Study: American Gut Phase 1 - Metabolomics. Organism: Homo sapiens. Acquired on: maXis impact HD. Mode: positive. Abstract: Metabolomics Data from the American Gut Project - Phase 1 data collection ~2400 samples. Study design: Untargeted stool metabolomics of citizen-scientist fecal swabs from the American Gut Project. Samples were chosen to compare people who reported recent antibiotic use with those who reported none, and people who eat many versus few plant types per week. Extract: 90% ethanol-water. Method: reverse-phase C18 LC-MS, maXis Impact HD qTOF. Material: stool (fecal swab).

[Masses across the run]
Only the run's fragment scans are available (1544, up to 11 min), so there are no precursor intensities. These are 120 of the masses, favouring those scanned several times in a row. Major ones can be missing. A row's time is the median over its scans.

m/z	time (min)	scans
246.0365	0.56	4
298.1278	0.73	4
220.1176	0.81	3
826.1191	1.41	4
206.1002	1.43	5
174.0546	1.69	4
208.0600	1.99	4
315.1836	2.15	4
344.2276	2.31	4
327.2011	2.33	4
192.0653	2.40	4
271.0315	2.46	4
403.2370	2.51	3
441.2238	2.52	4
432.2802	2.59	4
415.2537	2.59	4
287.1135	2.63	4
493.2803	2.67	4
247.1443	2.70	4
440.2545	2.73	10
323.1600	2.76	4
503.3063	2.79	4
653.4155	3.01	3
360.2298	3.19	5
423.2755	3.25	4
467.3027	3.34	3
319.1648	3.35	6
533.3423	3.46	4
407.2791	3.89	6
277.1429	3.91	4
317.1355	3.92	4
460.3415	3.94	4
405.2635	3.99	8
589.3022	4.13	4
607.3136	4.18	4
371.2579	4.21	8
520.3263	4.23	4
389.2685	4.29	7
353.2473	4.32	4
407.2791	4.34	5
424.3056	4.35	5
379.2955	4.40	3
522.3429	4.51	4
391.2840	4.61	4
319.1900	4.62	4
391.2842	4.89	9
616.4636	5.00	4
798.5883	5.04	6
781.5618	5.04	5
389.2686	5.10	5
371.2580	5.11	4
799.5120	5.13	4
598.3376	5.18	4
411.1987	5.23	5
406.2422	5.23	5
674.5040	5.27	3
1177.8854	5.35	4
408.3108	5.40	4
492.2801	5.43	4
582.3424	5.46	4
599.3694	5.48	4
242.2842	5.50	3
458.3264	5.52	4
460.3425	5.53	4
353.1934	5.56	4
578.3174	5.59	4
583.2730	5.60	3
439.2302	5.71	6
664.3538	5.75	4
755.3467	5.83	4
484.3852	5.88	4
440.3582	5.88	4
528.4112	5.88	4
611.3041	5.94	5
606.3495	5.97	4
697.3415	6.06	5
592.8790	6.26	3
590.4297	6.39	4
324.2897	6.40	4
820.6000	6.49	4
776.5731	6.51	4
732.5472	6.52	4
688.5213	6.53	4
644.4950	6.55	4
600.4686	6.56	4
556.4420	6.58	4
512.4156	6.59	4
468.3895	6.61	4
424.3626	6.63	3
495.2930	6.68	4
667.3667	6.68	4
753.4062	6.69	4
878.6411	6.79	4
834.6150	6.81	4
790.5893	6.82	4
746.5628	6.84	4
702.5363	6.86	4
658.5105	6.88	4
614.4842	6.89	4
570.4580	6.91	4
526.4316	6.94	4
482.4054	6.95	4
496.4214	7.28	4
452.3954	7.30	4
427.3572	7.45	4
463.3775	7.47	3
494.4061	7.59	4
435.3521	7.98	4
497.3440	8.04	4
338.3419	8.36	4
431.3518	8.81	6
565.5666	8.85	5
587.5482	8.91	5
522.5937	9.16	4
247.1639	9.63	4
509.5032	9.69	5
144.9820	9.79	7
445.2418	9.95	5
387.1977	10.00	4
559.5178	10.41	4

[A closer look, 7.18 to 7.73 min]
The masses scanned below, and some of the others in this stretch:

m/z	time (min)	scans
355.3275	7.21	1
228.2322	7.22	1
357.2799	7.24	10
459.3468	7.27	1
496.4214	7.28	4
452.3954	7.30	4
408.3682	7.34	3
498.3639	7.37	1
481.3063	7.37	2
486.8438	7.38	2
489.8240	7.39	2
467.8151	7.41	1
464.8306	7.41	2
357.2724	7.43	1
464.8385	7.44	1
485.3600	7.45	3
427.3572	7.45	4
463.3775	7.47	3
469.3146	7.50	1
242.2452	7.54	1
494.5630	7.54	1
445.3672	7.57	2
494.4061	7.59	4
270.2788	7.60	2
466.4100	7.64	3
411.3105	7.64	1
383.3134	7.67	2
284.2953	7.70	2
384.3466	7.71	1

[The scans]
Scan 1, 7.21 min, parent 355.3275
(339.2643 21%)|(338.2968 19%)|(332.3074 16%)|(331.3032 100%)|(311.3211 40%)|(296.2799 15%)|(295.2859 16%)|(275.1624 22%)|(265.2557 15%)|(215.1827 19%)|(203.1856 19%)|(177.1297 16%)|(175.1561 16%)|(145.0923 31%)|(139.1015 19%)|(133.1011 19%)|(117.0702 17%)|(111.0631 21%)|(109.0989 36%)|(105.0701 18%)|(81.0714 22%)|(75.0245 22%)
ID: Small ions: 133.1011 C10H13+, 117.0702 C9H9+, 105.0701 C8H9+.

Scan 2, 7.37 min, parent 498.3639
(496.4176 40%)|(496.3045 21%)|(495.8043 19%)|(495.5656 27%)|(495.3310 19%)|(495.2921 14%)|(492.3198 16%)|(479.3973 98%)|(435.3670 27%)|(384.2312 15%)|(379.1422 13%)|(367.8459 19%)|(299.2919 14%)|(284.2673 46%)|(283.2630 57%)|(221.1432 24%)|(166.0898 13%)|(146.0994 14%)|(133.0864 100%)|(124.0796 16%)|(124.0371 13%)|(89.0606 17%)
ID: Ion formula probably C28H52NO4S+. A better scan would help confirm this. Some main peaks are unassigned, so the spectrum may be mixed.

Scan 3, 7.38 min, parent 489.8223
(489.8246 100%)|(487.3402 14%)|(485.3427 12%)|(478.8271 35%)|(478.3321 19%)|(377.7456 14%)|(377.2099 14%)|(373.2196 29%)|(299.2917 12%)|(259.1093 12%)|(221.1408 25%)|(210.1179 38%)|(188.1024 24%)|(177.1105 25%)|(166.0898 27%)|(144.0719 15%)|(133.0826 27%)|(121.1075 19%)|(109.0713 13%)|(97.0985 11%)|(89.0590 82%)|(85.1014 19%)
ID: Small ions: 89.0590 C4H9O2+, 85.1014 C6H13+.

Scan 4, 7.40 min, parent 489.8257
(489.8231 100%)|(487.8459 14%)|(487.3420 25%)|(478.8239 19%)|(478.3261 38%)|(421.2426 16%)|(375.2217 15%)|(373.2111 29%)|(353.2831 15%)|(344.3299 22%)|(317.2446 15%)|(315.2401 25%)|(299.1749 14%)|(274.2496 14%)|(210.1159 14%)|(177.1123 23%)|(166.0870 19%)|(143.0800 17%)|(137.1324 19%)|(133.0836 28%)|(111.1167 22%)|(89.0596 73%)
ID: Small ions: 137.1324 C10H17+, 111.1167 C8H15+, 89.0596 C4H9O2+.

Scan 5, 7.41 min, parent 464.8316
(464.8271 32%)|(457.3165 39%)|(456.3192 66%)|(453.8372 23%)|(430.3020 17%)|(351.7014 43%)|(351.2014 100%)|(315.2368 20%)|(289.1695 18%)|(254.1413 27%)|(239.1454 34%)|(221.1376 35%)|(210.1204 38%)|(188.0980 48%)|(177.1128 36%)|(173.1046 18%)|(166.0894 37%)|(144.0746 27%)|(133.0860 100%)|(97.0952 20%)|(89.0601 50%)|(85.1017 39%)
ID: Small ions: 89.0601 C4H9O2+, 85.1017 C6H13+.

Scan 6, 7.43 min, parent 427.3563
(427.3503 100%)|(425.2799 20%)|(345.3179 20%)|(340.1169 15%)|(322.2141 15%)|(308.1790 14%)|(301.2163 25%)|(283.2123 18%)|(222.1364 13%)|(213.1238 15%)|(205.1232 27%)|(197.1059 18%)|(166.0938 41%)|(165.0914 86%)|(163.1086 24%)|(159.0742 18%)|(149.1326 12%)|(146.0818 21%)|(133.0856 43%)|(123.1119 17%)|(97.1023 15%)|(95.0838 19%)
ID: C29H47O2+; most likely C29H46O2 as [M+H]+. No structure assigned.

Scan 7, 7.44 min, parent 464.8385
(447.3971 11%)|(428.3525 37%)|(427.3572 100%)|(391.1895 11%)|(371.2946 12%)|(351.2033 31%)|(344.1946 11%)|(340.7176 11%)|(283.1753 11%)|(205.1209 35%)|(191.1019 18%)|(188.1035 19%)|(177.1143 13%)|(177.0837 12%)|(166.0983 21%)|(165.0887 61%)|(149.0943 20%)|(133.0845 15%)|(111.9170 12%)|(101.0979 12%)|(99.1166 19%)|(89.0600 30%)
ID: Small ions: 99.1166 C7H15+, 89.0600 C4H9O2+.

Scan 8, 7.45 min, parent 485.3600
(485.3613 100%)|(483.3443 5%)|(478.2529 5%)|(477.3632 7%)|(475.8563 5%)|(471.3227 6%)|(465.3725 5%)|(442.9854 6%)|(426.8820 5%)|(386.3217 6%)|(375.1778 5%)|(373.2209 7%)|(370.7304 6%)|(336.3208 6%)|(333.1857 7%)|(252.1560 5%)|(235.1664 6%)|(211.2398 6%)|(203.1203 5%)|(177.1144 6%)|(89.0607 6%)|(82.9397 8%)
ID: Ion formula probably C31H49O4+. A better scan would help confirm this.

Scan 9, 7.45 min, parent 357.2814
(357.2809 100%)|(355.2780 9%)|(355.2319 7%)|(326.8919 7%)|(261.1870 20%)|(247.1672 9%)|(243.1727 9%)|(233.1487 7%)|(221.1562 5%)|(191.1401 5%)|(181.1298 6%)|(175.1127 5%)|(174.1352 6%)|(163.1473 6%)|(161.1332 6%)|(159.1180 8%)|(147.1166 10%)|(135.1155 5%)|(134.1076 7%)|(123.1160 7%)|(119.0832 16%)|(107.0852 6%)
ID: Small ions: 161.1332 C12H17+, 147.1166 C11H15+, 123.1160 C9H15+, 107.0852 C8H11+.

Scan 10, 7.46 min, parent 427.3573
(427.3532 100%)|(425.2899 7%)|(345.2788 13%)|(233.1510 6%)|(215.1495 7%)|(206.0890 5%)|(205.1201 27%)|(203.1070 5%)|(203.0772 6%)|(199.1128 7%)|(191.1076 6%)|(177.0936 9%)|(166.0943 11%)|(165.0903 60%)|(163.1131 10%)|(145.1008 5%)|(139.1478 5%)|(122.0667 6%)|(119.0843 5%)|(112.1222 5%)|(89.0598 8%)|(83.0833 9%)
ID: Small ions: 145.1008 C11H13+, 139.1478 C10H19+, 89.0598 C4H9O2+.

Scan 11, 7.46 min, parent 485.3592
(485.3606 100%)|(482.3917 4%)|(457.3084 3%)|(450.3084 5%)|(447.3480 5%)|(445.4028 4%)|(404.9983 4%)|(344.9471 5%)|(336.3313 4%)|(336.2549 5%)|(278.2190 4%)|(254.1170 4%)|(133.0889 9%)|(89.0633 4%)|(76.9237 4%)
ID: Ion formula probably C31H49O4+. A better scan would help confirm this.

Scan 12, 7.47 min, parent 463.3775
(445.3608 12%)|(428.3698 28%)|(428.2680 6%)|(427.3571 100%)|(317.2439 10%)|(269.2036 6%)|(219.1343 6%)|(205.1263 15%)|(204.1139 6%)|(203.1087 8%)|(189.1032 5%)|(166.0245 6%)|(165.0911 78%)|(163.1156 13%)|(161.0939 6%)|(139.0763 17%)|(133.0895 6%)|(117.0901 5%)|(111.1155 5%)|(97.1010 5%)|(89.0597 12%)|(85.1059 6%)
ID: Ion formula probably C29H51O4+.
Peaks:
- 97.1010 C7H13+
- 139.0763 C8H11O2+
- 165.0911 C10H13O2+
- 427.3571 C29H47O2+ loss of 2 H2O

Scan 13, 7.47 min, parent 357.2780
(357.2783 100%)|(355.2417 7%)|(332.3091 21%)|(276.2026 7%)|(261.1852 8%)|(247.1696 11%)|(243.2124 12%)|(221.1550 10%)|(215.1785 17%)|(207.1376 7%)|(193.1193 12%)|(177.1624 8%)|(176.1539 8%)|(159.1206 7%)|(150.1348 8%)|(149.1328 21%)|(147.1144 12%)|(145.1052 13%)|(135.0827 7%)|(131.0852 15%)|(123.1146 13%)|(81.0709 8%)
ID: The ion is C24H37O2+. A better scan would help confirm this.

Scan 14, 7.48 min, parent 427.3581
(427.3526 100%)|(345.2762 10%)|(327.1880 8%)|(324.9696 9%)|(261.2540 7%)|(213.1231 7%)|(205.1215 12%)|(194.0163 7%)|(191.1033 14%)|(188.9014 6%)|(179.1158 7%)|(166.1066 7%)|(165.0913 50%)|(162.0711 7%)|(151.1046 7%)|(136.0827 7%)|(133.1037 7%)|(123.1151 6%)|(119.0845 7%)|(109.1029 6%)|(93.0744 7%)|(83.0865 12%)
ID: Small ions: 83.0865 C6H11+. Formula candidates: C29H47O2+, score 0.10.

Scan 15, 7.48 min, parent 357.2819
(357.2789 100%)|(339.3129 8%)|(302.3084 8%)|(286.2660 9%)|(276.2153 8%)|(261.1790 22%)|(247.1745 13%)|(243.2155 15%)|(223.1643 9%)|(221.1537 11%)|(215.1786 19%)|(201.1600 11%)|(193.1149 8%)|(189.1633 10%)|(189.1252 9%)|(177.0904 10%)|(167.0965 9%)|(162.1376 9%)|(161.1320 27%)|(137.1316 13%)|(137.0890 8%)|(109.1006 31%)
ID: Small ions: 109.1006 C8H13+.

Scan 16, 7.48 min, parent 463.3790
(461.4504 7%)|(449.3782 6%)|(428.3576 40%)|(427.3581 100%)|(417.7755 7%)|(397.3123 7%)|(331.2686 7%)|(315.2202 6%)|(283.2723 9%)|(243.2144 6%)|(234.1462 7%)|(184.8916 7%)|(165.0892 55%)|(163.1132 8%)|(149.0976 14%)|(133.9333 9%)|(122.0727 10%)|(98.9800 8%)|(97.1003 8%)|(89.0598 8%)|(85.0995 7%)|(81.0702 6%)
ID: The ion is C29H51O4+. Some main peaks are unassigned, so the spectrum may be mixed.

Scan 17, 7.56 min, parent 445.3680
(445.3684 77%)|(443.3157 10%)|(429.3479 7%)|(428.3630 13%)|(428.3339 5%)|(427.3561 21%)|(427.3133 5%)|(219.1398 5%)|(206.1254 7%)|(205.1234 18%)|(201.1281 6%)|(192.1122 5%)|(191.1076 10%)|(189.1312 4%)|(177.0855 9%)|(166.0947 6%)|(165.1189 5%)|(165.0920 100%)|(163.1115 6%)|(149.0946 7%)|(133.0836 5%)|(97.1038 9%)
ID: C29H49O3+; most likely C29H48O3 as [M+H]+. No structure assigned. Class: Prenol lipids.
Peaks:
- 163.1115 C11H15O+
- 165.0920 C10H13O2+
- 191.1076 C12H15O2+
- 201.1281 C14H17O+
- 205.1234 C13H17O2+
- 427.3561 C29H47O2+ loss of H2O
- 428.3630 C29H48O2+•
- 445.3684 C29H49O3+ precursor

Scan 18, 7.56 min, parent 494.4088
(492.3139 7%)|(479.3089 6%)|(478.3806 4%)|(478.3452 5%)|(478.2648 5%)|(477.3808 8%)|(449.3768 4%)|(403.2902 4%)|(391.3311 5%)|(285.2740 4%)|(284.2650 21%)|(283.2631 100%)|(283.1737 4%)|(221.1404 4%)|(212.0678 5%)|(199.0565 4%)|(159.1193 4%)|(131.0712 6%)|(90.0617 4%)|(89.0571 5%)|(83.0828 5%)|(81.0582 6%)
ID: The ion is C26H56NO7+. Some main peaks are unassigned, so the spectrum may be mixed.

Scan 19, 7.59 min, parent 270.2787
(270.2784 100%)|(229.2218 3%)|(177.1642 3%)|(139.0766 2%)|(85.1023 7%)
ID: Ion formula probably C17H36NO+.

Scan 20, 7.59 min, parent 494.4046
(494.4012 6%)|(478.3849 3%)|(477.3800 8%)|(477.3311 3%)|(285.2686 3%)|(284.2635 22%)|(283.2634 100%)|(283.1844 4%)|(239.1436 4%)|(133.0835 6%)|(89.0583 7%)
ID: The ion is C26H56NO7+. Some main peaks are unassigned, so the spectrum may be mixed.

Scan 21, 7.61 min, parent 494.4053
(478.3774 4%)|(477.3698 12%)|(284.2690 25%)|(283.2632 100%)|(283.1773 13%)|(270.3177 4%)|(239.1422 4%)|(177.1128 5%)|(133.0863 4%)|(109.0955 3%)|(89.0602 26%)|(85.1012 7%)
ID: The ion is C26H56NO7+. Some main peaks are unassigned, so the spectrum may be mixed.

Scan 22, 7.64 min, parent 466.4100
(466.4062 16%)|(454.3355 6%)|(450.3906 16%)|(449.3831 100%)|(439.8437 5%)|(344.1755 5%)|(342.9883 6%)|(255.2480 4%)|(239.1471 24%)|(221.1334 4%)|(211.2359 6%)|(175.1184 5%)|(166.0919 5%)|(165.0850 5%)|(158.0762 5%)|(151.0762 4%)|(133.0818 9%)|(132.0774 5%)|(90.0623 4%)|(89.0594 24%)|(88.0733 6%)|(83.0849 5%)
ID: Tentatively CCCCCCCCCCCCCCCOCCOCCOCCOCCOCCO or a related isomer (C25H52O6, [M+NH4]+). Class: Organooxygen compounds. A better scan would help confirm this.
Peaks:
- 83.0849 C6H11+
- 151.0762 C9H11O2+
- 449.3831 C25H53O6+ loss of NH3
- 466.4062 C25H56NO6+ precursor

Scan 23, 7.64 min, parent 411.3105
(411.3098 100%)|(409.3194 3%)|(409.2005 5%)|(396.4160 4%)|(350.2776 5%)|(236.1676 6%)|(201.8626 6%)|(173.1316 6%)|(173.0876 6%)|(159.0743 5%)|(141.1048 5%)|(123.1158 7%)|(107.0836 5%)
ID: Ion formula probably C22H44NaO5+. This ion alone may not settle the call.

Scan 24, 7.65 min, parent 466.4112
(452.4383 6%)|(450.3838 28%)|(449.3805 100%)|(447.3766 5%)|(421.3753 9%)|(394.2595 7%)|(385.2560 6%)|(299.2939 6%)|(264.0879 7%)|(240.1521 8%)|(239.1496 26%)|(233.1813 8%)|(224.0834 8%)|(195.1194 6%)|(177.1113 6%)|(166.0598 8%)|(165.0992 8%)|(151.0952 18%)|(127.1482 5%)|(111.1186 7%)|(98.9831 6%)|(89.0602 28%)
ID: Ion formula probably C25H56NO6+. This ion alone may not settle the call.

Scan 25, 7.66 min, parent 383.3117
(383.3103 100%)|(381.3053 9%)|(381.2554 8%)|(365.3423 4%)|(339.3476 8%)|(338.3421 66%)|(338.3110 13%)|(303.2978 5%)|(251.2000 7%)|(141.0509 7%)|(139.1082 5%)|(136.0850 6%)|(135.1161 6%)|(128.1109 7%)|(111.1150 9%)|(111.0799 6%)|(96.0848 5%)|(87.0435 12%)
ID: Small ions: 135.1161 C10H15+, 87.0435 C4H7O2+.

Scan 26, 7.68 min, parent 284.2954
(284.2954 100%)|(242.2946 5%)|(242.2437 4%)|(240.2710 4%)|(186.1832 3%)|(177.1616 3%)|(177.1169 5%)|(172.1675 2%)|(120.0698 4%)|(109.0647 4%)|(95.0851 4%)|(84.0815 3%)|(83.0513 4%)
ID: Ion formula probably C18H38NO+.

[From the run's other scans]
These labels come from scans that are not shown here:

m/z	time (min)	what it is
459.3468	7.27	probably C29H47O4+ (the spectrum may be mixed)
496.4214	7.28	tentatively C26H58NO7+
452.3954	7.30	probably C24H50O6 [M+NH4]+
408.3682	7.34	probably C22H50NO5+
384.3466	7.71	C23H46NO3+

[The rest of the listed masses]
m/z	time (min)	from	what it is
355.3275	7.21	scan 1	no label
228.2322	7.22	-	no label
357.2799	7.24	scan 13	probably C24H37O2+
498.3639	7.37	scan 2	tentatively C28H52NO4S+ (the spectrum may be mixed)
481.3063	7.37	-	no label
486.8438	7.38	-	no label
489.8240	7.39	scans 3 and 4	no label
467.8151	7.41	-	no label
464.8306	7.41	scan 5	no label
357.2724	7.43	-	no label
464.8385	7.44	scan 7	no label
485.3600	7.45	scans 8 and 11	tentatively C31H49O4+
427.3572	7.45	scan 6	probably C29H46O2 [M+H]+
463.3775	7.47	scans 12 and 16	tentatively C29H51O4+
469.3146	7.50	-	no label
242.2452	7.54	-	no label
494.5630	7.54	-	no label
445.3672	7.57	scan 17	probably C29H48O3 [M+H]+
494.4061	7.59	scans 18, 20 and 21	probably C26H56NO7+ (the spectrum may be mixed)
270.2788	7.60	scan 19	tentatively C17H36NO+
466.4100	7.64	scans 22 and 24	tentatively CCCCCCCCCCCCCCCOCCOCCOCCOCCOCCO or an isomer, C25H52O6 [M+NH4]+, usually a lab contaminant
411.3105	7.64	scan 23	tentatively C22H44NaO5+
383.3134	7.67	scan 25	no label
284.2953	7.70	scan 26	tentatively C18H38NO+